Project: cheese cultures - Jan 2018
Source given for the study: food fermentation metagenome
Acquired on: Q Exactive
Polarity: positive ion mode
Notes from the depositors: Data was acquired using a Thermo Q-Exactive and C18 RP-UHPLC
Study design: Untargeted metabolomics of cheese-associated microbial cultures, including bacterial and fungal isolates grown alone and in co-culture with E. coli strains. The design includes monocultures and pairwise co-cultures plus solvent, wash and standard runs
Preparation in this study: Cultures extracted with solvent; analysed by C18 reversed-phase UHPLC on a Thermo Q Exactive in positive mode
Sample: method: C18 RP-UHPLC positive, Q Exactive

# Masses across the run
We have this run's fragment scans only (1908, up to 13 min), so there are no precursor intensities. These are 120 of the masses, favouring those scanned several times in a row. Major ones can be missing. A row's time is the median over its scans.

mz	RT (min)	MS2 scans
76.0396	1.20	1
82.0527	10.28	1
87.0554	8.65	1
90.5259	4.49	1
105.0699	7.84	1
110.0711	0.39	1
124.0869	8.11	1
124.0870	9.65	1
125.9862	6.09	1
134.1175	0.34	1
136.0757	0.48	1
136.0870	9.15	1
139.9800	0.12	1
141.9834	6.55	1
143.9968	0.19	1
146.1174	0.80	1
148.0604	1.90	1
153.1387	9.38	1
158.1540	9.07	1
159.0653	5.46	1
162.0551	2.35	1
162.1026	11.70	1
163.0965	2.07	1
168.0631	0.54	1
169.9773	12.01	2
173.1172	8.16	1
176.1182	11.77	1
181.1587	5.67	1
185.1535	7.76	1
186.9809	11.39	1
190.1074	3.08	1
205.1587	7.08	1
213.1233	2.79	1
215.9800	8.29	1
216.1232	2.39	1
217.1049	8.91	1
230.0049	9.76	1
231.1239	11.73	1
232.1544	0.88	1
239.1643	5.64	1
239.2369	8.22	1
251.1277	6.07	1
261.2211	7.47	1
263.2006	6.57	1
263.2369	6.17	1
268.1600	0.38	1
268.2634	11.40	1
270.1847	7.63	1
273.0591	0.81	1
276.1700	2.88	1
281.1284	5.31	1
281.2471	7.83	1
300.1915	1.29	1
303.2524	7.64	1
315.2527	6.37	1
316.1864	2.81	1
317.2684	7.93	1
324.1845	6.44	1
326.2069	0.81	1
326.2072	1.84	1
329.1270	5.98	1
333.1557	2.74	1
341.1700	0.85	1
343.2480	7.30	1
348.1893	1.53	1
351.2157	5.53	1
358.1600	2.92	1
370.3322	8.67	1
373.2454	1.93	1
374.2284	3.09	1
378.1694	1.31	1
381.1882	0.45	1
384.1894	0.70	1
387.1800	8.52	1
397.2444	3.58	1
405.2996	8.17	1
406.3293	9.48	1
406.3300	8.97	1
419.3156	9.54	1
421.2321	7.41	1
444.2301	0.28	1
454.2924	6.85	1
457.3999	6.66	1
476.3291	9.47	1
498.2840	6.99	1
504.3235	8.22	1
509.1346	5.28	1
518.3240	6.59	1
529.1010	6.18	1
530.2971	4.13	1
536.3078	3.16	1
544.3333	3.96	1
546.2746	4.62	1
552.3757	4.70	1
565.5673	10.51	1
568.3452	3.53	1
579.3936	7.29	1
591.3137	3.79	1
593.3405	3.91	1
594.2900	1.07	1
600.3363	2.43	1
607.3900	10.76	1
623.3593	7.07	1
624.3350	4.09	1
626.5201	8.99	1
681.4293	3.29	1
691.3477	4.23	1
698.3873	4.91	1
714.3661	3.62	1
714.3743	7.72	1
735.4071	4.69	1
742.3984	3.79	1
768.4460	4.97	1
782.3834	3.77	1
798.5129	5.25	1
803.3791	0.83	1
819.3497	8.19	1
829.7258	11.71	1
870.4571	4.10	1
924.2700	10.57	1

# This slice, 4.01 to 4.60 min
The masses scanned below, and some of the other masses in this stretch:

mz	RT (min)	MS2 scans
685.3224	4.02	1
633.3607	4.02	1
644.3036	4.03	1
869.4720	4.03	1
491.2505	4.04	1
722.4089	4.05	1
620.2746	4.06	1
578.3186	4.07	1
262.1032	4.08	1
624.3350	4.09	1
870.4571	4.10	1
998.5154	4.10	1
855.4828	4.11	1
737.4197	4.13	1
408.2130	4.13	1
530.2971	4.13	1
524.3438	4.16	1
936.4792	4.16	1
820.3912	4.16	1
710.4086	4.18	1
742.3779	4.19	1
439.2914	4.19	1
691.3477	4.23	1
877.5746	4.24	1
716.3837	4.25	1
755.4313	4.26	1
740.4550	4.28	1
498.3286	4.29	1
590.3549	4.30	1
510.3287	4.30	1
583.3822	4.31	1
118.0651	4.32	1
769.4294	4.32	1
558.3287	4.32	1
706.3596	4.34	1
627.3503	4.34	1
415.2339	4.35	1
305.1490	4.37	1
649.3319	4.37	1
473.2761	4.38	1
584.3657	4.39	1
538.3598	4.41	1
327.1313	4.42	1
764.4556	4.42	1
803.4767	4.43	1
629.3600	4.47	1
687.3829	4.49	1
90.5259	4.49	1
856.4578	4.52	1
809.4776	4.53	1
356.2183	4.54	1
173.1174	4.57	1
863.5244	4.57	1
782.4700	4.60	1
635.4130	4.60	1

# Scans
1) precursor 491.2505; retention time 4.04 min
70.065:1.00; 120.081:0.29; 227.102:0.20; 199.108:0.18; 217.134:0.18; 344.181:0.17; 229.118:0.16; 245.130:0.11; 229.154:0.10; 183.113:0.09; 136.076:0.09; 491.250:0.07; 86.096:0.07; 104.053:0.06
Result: Likely formula C24H34N4O7 ([M+H]+, ion C24H35N4O7+). Class: Polypeptides.
Possible structures for C24H34N4O7 [M+H]+ (probability):
  CC(C)C(NC(=O)C(CCC(=O)O)NC(=O)C1CCCN1C(=O)C(N)Cc1ccccc1)C(=O)O (in silico) 0.23
  not listed 0.77
Annotated peaks:
  70.065 = C4H8N+
  86.096 = C5H12N+
  120.081 = C8H10N+
  136.076 = C8H10NO+
  183.113 = C9H15N2O2+
  199.108 = C9H15N2O3+
  217.134 = C13H17N2O+
  227.102 = C10H15N2O4+
  229.118 = C10H17N2O4+
  229.154 = C11H21N2O3+
  344.181 = C15H26N3O6+ loss of C9H9NO
  491.250 = precursor

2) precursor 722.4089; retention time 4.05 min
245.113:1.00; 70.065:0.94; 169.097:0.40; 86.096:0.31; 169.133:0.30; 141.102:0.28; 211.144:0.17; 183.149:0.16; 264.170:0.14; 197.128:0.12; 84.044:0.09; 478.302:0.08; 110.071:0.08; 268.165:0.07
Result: Likely formula C34H55N7O10 ([M+H]+, ion C34H56N7O10+).
Possible structures for C34H55N7O10 [M+H]+ (probability):
  CC(C)CC(NC(=O)C1CCCN1C(=O)C(C)N)C(=O)N1CCCC1C(=O)NC(C(=O)N1CCCC1C(=O)NC(CCC(=O)O)C(=O)O)C(C)C (in silico) 0.17
  not listed 0.83
Annotated peaks:
  70.065 = C4H8N+
  84.044 = C4H6NO+
  86.096 = C5H12N+
  110.071 = C5H8N3+
  141.102 = C7H13N2O+
  169.097 = C8H13N2O2+
  169.133 = C9H17N2O+
  183.149 = C10H19N2O+
  197.128 = C10H17N2O2+
  211.144 = C11H19N2O2+
  245.113 = C10H17N2O5+
  264.170 = C14H22N3O2+
  268.165 = C13H22N3O3+

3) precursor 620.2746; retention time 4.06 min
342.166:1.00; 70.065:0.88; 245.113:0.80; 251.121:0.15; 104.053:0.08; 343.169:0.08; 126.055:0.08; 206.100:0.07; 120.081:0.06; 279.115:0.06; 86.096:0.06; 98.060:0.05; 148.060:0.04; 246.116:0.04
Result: Likely formula C29H41N5O8S ([M+H]+, ion C29H42N5O8S+). Class: Polypeptides.
Possible structures for C29H41N5O8S [M+H]+ (probability):
  CSCCC(N)C(=O)NC(Cc1ccccc1)C(=O)N1CCCC1C(=O)N1CCCC1C(=O)NC(CCC(=O)O)C(=O)O (in silico) 0.22
  not listed 0.78
Annotated peaks:
  70.065 = C4H8N+
  86.096 = C5H12N+
  98.060 = C5H8NO+
  104.053 = C4H10NS+
  120.081 = C8H10N+
  126.055 = C6H8NO2+
  148.060 = C5H10NO4+
  206.100 = C12H16NS+
  245.113 = C10H17N2O5+
  251.121 = C13H19N2OS+
  342.166 = C15H24N3O6+

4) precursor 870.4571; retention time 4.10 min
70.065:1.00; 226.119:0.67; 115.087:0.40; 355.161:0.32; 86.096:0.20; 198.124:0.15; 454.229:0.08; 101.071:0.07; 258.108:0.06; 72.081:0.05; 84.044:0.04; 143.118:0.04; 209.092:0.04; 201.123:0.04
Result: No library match. Formula: undetermined. Low-mass fragments fit 115.087 C5H11N2O+, 101.071 C4H9N2O+, 86.096 C5H12N+, 72.081 C4H10N+, 70.065 C4H8N+. Often a marker: 86.096 (leucine or isoleucine immonium), 70.065 (proline immonium); isomers are possible.

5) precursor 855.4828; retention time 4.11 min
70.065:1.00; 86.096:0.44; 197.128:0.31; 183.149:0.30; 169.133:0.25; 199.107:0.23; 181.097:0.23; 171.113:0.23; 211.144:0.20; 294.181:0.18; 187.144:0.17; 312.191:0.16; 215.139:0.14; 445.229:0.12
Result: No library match. Formula: undetermined. Low-mass fragments fit 171.113 C8H15N2O2+, 169.133 C9H17N2O+, 86.096 C5H12N+, 70.065 C4H8N+. Often a marker: 86.096 (leucine or isoleucine immonium), 70.065 (proline immonium); isomers are possible.

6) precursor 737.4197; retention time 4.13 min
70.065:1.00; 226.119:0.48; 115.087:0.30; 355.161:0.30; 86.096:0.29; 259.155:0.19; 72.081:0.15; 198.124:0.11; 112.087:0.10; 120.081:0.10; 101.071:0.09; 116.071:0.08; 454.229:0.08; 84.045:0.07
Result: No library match. Formula: undetermined. Low-mass fragments fit 120.081 C8H10N+, 116.071 C5H10NO2+, 115.087 C5H11N2O+, 112.087 C5H10N3+, 101.071 C4H9N2O+, 86.096 C5H12N+, 84.045 C4H6NO+, 72.081 C4H10N+, 70.065 C4H8N+. Often a marker: 86.096 (leucine or isoleucine immonium), 70.065 (proline immonium); isomers are possible.

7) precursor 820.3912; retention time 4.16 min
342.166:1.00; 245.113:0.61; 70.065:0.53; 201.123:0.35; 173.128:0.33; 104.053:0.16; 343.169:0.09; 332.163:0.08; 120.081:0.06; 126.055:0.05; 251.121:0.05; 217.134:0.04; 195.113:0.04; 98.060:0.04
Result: Ion formula probably C38H58N7O11S+.
Annotated peaks:
  70.065 = C4H8N+
  104.053 = C4H10NS+
  120.081 = C8H10N+
  126.055 = C6H8NO2+
  173.128 = C8H17N2O2+
  195.113 = C10H15N2O2+
  201.123 = C9H17N2O3+
  217.134 = C13H17N2O+
  245.113 = C10H17N2O5+
  251.121 = C13H19N2OS+
  342.166 = C15H24N3O6+

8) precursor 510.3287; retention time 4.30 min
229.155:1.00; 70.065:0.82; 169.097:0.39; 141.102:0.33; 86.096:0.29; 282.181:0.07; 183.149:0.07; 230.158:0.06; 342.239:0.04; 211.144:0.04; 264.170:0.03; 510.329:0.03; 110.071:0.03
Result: Likely formula C25H43N5O6 ([M+H]+, ion C25H44N5O6+). Class: Polypeptides.
Annotated peaks:
  70.065 = C4H8N+
  86.096 = C5H12N+
  141.102 = C7H13N2O+
  169.097 = C8H13N2O2+
  183.149 = C10H19N2O+
  211.144 = C11H19N2O2+
  229.155 = C11H21N2O3+
  282.181 = C14H24N3O3+
  342.239 = C17H32N3O4+ loss of C8H12N2O2
  510.329 = precursor

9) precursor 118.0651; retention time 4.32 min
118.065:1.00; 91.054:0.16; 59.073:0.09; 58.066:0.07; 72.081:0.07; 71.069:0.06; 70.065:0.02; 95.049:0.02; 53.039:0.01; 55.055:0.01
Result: Ion formula C8H8N+; adduct and structure open.

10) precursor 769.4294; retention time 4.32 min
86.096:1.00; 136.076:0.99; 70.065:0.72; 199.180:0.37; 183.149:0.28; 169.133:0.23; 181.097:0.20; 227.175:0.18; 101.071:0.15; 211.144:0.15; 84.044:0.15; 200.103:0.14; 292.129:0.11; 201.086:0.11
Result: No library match. Formula: undetermined. Low-mass fragments fit 169.133 C9H17N2O+, 136.076 C8H10NO+, 101.071 C4H9N2O+, 86.096 C5H12N+, 84.044 C4H6NO+, 70.065 C4H8N+. Often a marker: 136.076 (tyrosine immonium), 86.096 (leucine or isoleucine immonium), 70.065 (proline immonium); isomers are possible.

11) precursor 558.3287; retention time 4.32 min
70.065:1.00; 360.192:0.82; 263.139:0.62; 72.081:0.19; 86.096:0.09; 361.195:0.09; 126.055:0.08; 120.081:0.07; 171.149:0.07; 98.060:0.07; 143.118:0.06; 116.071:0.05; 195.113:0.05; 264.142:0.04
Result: [M+H]+ of C29H43N5O6; probably CC(C)C(N)C(=O)NC(C(=O)N1CCCC1C(=O)N1CCCC1C(=O)NC(Cc1ccccc1)C(=O)O)C(C)C or a near isomer. Class: Polypeptides.
Annotated peaks:
  70.065 = C4H8N+
  72.081 = C4H10N+
  86.096 = C5H12N+
  98.060 = C5H8NO+
  116.071 = C5H10NO2+
  120.081 = C8H10N+
  126.055 = C6H8NO2+
  143.118 = C7H15N2O+
  171.149 = C9H19N2O+
  195.113 = C10H15N2O2+
  263.139 = C14H19N2O3+
  360.192 = C19H26N3O4+ loss of C10H18N2O2

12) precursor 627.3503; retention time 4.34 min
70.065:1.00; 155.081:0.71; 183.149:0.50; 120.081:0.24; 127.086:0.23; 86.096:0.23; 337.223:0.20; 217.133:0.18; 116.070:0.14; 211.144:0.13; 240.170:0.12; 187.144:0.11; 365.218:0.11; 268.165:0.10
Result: Tentatively Isoleucine, L-prolyl-phenylalanyl-prolylglycyl-prolyl-, CCC(C)C(NC(=O)C1CCCN1C(=O)CNC(=O)C1CCCN1C(=O)C(Cc1ccccc1)NC(=O)C1CCCN1)C(=O)O or a related isomer (C32H46N6O7, [M+H]+). Class: Polypeptides.
Annotated peaks:
  70.065 = C4H8N+
  86.096 = C5H12N+
  116.070 = C5H10NO2+
  120.081 = C8H10N+
  127.086 = C6H11N2O+
  155.081 = C7H11N2O2+
  183.149 = C10H19N2O+
  187.144 = C9H19N2O2+
  211.144 = C11H19N2O2+
  217.133 = C13H17N2O+
  240.170 = C12H22N3O2+
  268.165 = C13H22N3O3+
  365.218 = C18H29N4O4+

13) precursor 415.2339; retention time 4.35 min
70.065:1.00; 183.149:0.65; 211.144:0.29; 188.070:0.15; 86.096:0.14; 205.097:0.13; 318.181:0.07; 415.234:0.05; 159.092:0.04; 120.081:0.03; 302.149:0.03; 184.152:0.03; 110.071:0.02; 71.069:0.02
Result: Likely formula C22H30N4O4 ([M+H]+, ion C22H31N4O4+).
Possible structures for C22H30N4O4 [M+H]+ (probability):
  CC(C)CC(NC(=O)C1CCCN1)C(=O)NC(Cc1c[nH]c2ccccc12)C(=O)O 0.23
  CCC(C)C(NC(=O)C1CCCN1)C(=O)NC(Cc1c[nH]c2ccccc12)C(=O)O 0.10
  not listed 0.67
Annotated peaks:
  70.065 = C4H8N+
  86.096 = C5H12N+
  183.149 = C10H19N2O+
  188.070 = C11H10NO2+
  205.097 = C11H13N2O2+
  211.144 = C11H19N2O2+
  318.181 = C17H24N3O3+ loss of C5H7NO
  415.234 = precursor

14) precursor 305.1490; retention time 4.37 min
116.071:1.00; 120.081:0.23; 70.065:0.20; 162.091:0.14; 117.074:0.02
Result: [M+H]+ of C16H20N2O4; probably CC(=O)NC(Cc1ccccc1)C(=O)N1CCCC1C(=O)O or a near isomer. Class: Carboxylic acids and derivatives.
Annotated peaks:
  70.065 = C4H8N+
  116.071 = C5H10NO2+ loss of C11H11NO2
  120.081 = C8H10N+ loss of C8H11NO4
  162.091 = C10H12NO+ loss of C6H9NO3

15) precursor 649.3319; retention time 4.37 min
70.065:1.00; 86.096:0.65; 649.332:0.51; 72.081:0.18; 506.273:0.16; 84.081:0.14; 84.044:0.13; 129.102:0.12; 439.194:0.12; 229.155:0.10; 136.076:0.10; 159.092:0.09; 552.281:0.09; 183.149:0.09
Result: Appears at about the same time as scan 12, and together they fit one molecule, C32H46N6O7, as [M+H]+ there and [M+Na]+ here. Tentatively Isoleucine, L-prolyl-phenylalanyl-prolylglycyl-prolyl-, CCC(C)C(NC(=O)C1CCCN1C(=O)CNC(=O)C1CCCN1C(=O)C(Cc1ccccc1)NC(=O)C1CCCN1)C(=O)O or a related isomer (C32H46N6O7, [M+Na]+). Class: Polypeptides. This ion alone may not settle the call.
Annotated peaks:
  70.065 = C4H8N+
  72.081 = C4H10N+
  84.044 = C4H6NO+
  84.081 = C5H10N+
  86.096 = C5H12N+
  129.102 = C6H13N2O+
  136.076 = C8H10NO+
  159.092 = C10H11N2+
  183.149 = C10H19N2O+
  229.155 = C11H21N2O3+
  506.273 = C26H37N5NaO4+ loss of C6H9NO3
  649.332 = precursor

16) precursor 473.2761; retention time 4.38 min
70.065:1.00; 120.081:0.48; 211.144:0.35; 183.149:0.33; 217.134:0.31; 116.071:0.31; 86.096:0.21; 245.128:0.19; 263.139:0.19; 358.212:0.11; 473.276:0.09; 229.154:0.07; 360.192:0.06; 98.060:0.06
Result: Likely formula C25H36N4O5 ([M+H]+, ion C25H37N4O5+). Class: Polypeptides.
Possible structures for C25H36N4O5 [M+H]+ (probability):
  CC(C)CC(N)C(=O)N1CCCC1C(=O)NC(Cc1ccccc1)C(=O)N1CCCC1C(=O)O (in silico) 0.12
  CCC(C)C(N)C(=O)N1CCCC1C(=O)NC(Cc1ccccc1)C(=O)N1CCCC1C(=O)O (in silico) 0.06
  not listed 0.82
Annotated peaks:
  70.065 = C4H8N+
  86.096 = C5H12N+
  98.060 = C5H8NO+
  116.071 = C5H10NO2+
  120.081 = C8H10N+
  183.149 = C10H19N2O+
  211.144 = C11H19N2O2+
  217.134 = C13H17N2O+
  229.154 = C11H21N2O3+
  245.128 = C14H17N2O2+
  263.139 = C14H19N2O3+
  358.212 = C20H28N3O3+ loss of C5H9NO2
  360.192 = C19H26N3O4+ loss of C6H11NO
  473.276 = precursor

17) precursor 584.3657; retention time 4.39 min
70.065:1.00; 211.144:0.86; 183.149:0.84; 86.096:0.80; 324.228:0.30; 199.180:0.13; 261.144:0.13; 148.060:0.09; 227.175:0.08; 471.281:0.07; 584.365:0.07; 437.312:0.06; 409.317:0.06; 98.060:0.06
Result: Likely formula C28H49N5O8 ([M+H]+, ion C28H50N5O8+). Class: Polypeptides.
Annotated peaks:
  70.065 = C4H8N+
  86.096 = C5H12N+
  98.060 = C5H8NO+
  148.060 = C5H10NO4+
  183.149 = C10H19N2O+
  199.180 = C11H23N2O+
  211.144 = C11H19N2O2+
  227.175 = C12H23N2O2+
  261.144 = C11H21N2O5+
  324.228 = C17H30N3O3+
  471.281 = C22H39N4O7+ loss of C6H11NO
  584.365 = precursor

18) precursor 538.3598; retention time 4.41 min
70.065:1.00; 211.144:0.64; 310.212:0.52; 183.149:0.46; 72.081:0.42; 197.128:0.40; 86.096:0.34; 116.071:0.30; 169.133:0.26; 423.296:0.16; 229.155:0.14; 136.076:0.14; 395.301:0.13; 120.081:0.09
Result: Tentatively CCC(C)C(NC(=O)C1CCCN1C(=O)C(CC(C)C)NC(=O)C(N)C(C)C)C(=O)N1CCCC1C(=O)O or a related isomer (C27H47N5O6, [M+H]+). Class: Polypeptides.
Annotated peaks:
  70.065 = C4H8N+
  72.081 = C4H10N+
  86.096 = C5H12N+
  116.071 = C5H10NO2+
  120.081 = C8H10N+
  136.076 = C8H10NO+
  169.133 = C9H17N2O+
  183.149 = C10H19N2O+
  197.128 = C10H17N2O2+
  211.144 = C11H19N2O2+
  229.155 = C11H21N2O3+
  310.212 = C16H28N3O3+
  395.301 = C21H39N4O3+ loss of C6H9NO3
  423.296 = C22H39N4O4+ loss of C5H9NO2

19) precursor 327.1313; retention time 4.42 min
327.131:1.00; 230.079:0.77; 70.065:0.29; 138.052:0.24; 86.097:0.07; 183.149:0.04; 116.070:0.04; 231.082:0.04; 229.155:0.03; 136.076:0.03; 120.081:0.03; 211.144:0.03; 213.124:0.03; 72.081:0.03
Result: Comes out with scan 14, and together they fit one molecule, C16H20N2O4, as [M+H]+ there and [M+Na]+ here. [M+Na]+ of C16H20N2O4; probably CC(=O)NC(Cc1ccccc1)C(=O)N1CCCC1C(=O)O or a near isomer. Class: Carboxylic acids and derivatives.
Annotated peaks:
  70.065 = C4H8N+
  86.097 = C5H12N+
  116.070 = C5H10NO2+
  138.052 = C5H9NNaO2+ loss of C11H11NO2
  230.079 = C11H13NNaO3+ loss of C5H7NO
  327.131 = precursor

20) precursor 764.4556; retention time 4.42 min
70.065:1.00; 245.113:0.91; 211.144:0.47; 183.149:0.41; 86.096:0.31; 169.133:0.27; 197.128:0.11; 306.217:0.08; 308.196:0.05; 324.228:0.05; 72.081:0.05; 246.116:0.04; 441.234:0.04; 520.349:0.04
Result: Likely formula C37H61N7O10 ([M+H]+, ion C37H62N7O10+). Class: Polypeptides.
Annotated peaks:
  70.065 = C4H8N+
  72.081 = C4H10N+
  86.096 = C5H12N+
  169.133 = C9H17N2O+
  183.149 = C10H19N2O+
  197.128 = C10H17N2O2+
  211.144 = C11H19N2O2+
  245.113 = C10H17N2O5+
  306.217 = C17H28N3O2+
  308.196 = C16H26N3O3+
  324.228 = C17H30N3O3+
  441.234 = C20H33N4O7+

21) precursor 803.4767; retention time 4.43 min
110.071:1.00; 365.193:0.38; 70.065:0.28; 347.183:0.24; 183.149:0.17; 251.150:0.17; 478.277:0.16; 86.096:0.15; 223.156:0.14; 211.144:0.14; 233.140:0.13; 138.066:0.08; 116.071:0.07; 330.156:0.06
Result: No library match. Formula: undetermined. Low-mass fragments fit 138.066 C6H8N3O+, 116.071 C5H10NO2+, 110.071 C5H8N3+, 86.096 C5H12N+, 70.065 C4H8N+. Often a marker: 110.071 (histidine immonium), 86.096 (leucine or isoleucine immonium), 70.065 (proline immonium); isomers are possible.

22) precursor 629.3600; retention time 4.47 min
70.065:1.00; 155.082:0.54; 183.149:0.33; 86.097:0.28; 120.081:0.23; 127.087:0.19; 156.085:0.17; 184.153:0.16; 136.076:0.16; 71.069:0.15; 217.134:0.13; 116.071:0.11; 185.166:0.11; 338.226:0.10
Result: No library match. Formula: undetermined. Low-mass fragments fit 155.082 C7H11N2O2+, 136.076 C8H10NO+, 127.087 C6H11N2O+, 120.081 C8H10N+, 116.071 C5H10NO2+, 86.097 C5H12N+, 70.065 C4H8N+. Often a marker: 136.076 (tyrosine immonium), 120.081 (phenylalanine immonium), 86.097 (leucine or isoleucine immonium); isomers are possible.

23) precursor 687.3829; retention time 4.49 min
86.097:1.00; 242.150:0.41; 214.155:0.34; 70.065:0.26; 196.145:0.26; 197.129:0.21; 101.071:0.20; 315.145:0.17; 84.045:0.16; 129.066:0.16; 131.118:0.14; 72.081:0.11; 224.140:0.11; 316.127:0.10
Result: Ion formula C33H51N8O8+; adduct and structure open. Class: Polypeptides.
Annotated peaks:
  70.065 = C4H8N+
  72.081 = C4H10N+
  84.045 = C4H6NO+
  86.097 = C5H12N+
  101.071 = C4H9N2O+
  129.066 = C5H9N2O2+
  131.118 = C6H15N2O+
  196.145 = C10H18N3O+
  197.129 = C10H17N2O2+
  214.155 = C10H20N3O2+
  224.140 = C11H18N3O2+
  242.150 = C11H20N3O3+

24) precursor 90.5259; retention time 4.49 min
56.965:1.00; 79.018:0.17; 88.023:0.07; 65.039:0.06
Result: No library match. Formula: undetermined.

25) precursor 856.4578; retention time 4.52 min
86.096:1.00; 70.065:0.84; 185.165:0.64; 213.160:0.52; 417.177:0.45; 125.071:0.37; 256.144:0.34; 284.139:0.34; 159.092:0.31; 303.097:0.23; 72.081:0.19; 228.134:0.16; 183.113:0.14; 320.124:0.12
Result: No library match. Formula: undetermined. Low-mass fragments fit 159.092 C10H11N2+, 125.071 C6H9N2O+, 86.096 C5H12N+, 72.081 C4H10N+, 70.065 C4H8N+. Often a marker: 159.092 (tryptophan immonium), 86.096 (leucine or isoleucine immonium), 70.065 (proline immonium); isomers are possible.

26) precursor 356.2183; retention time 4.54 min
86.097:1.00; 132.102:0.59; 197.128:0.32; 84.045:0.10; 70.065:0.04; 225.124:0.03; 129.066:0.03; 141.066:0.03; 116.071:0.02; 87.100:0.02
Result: Ion formula C17H30N3O5+; adduct and structure open.
Annotated peaks:
  70.065 = C4H8N+
  84.045 = C4H6NO+
  86.097 = C5H12N+
  132.102 = C6H14NO2+
  197.128 = C10H17N2O2+ loss of C7H13NO3

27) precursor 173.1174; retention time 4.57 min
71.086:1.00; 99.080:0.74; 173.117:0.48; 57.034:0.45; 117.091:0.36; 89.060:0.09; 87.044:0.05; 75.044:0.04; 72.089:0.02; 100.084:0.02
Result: Ion formula C9H17O3+; adduct and structure open.
Annotated peaks:
  57.034 = C3H5O+ loss of C6H12O2
  71.086 = C5H11+ loss of C4H6O3
  75.044 = C3H7O2+ loss of C6H10O
  87.044 = C4H7O2+ loss of C5H10O
  89.060 = C4H9O2+ loss of C5H8O
  99.080 = C6H11O+ loss of C3H6O2
  117.091 = C6H13O2+ loss of C3H4O
  173.117 = precursor

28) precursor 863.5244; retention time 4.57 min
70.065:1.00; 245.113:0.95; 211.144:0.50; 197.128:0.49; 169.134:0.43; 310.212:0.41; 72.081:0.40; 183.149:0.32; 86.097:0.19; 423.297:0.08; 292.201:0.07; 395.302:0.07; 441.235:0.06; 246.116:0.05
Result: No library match. Formula: undetermined. Low-mass fragments fit 169.134 C9H17N2O+, 86.097 C5H12N+, 72.081 C4H10N+, 70.065 C4H8N+. Often a marker: 86.097 (leucine or isoleucine immonium), 70.065 (proline immonium); isomers are possible.

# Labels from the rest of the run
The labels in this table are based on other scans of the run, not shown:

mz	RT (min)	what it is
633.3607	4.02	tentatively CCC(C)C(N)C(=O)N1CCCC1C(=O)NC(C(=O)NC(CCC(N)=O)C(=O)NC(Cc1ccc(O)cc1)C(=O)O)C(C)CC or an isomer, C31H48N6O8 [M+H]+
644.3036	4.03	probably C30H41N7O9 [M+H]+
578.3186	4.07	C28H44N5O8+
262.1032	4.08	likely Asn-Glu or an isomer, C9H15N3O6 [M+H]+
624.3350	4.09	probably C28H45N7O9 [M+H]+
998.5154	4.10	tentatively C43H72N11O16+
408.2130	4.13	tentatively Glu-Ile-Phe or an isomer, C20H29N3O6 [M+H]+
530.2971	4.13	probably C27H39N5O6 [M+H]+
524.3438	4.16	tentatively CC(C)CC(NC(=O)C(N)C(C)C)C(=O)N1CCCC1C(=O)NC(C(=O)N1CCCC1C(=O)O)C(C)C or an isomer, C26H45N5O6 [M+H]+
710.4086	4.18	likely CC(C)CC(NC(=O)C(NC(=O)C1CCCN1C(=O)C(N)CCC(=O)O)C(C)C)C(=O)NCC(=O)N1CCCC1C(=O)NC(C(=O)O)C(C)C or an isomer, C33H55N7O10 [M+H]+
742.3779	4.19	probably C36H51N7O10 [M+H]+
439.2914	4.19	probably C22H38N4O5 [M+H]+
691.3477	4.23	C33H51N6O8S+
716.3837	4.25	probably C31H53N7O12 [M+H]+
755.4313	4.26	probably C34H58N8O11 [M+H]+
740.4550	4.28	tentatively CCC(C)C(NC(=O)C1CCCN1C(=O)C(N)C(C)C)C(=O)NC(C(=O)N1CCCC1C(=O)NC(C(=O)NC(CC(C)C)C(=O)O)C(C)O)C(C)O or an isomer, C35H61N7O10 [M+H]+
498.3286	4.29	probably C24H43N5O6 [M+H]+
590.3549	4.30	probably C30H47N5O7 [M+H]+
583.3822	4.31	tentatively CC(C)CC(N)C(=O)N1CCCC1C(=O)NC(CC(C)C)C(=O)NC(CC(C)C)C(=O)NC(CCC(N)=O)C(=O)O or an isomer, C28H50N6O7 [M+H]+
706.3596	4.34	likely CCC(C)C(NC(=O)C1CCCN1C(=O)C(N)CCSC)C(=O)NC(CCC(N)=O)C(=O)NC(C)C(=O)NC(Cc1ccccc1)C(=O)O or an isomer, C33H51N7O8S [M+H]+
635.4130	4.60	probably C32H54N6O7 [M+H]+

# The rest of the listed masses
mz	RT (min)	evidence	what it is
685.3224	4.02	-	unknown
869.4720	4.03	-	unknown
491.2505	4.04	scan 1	probably C24H34N4O7 [M+H]+
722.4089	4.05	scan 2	probably C34H55N7O10 [M+H]+
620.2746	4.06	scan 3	probably C29H41N5O8S [M+H]+
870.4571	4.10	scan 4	unknown
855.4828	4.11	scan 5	unknown
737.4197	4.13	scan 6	unknown
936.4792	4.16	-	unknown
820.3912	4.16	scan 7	tentatively C38H58N7O11S+
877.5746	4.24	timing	probably [2M+H]+ of the molecule that gives 439.2914 (C22H38N4O5)
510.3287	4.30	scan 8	probably C25H43N5O6 [M+H]+
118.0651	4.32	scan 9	probably C8H8N+
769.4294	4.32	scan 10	unknown
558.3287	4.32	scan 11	likely CC(C)C(N)C(=O)NC(C(=O)N1CCCC1C(=O)N1CCCC1C(=O)NC(Cc1ccccc1)C(=O)O)C(C)C or an isomer, C29H43N5O6 [M+H]+
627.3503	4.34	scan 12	tentatively Isoleucine, L-prolyl-phenylalanyl-prolylglycyl-prolyl- or an isomer, C32H46N6O7 [M+H]+
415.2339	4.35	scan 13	probably C22H30N4O4 [M+H]+
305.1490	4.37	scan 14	likely CC(=O)NC(Cc1ccccc1)C(=O)N1CCCC1C(=O)O or an isomer, C16H20N2O4 [M+H]+
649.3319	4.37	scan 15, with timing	probably [M+Na]+ of the molecule that gives 627.3503 (C32H46N6O7)
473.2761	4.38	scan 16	probably C25H36N4O5 [M+H]+
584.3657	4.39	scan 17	probably C28H49N5O8 [M+H]+
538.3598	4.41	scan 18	tentatively CCC(C)C(NC(=O)C1CCCN1C(=O)C(CC(C)C)NC(=O)C(N)C(C)C)C(=O)N1CCCC1C(=O)O or an isomer, C27H47N5O6 [M+H]+
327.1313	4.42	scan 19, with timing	probably [M+Na]+ of the molecule that gives 305.1490 (likely CC(=O)NC(Cc1ccccc1)C(=O)N1CCCC1C(=O)O or an isomer)
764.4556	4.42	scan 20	probably C37H61N7O10 [M+H]+
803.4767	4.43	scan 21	unknown
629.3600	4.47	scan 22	unknown
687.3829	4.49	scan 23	C33H51N8O8+
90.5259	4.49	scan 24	unknown
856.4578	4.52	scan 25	unknown
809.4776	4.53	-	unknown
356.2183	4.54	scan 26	C17H30N3O5+
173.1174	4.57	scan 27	C9H17O3+
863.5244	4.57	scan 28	unknown
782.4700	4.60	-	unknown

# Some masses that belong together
- At 4.19 min, 2 masses probably come from one molecule, C22H38N4O5: 439.2914 [M+H]+ and 877.5746 [2M+H]+.
- At 4.34 min, 2 masses probably come from one molecule, tentatively Isoleucine, L-prolyl-phenylalanyl-prolylglycyl-prolyl- or an isomer (C32H46N6O7): 627.3503 [M+H]+ and 649.3319 [M+Na]+.
- At 4.37 min, 2 masses probably come from one molecule, likely CC(=O)NC(Cc1ccccc1)C(=O)N1CCCC1C(=O)O or an isomer (C16H20N2O4): 305.1490 [M+H]+ and 327.1313 [M+Na]+.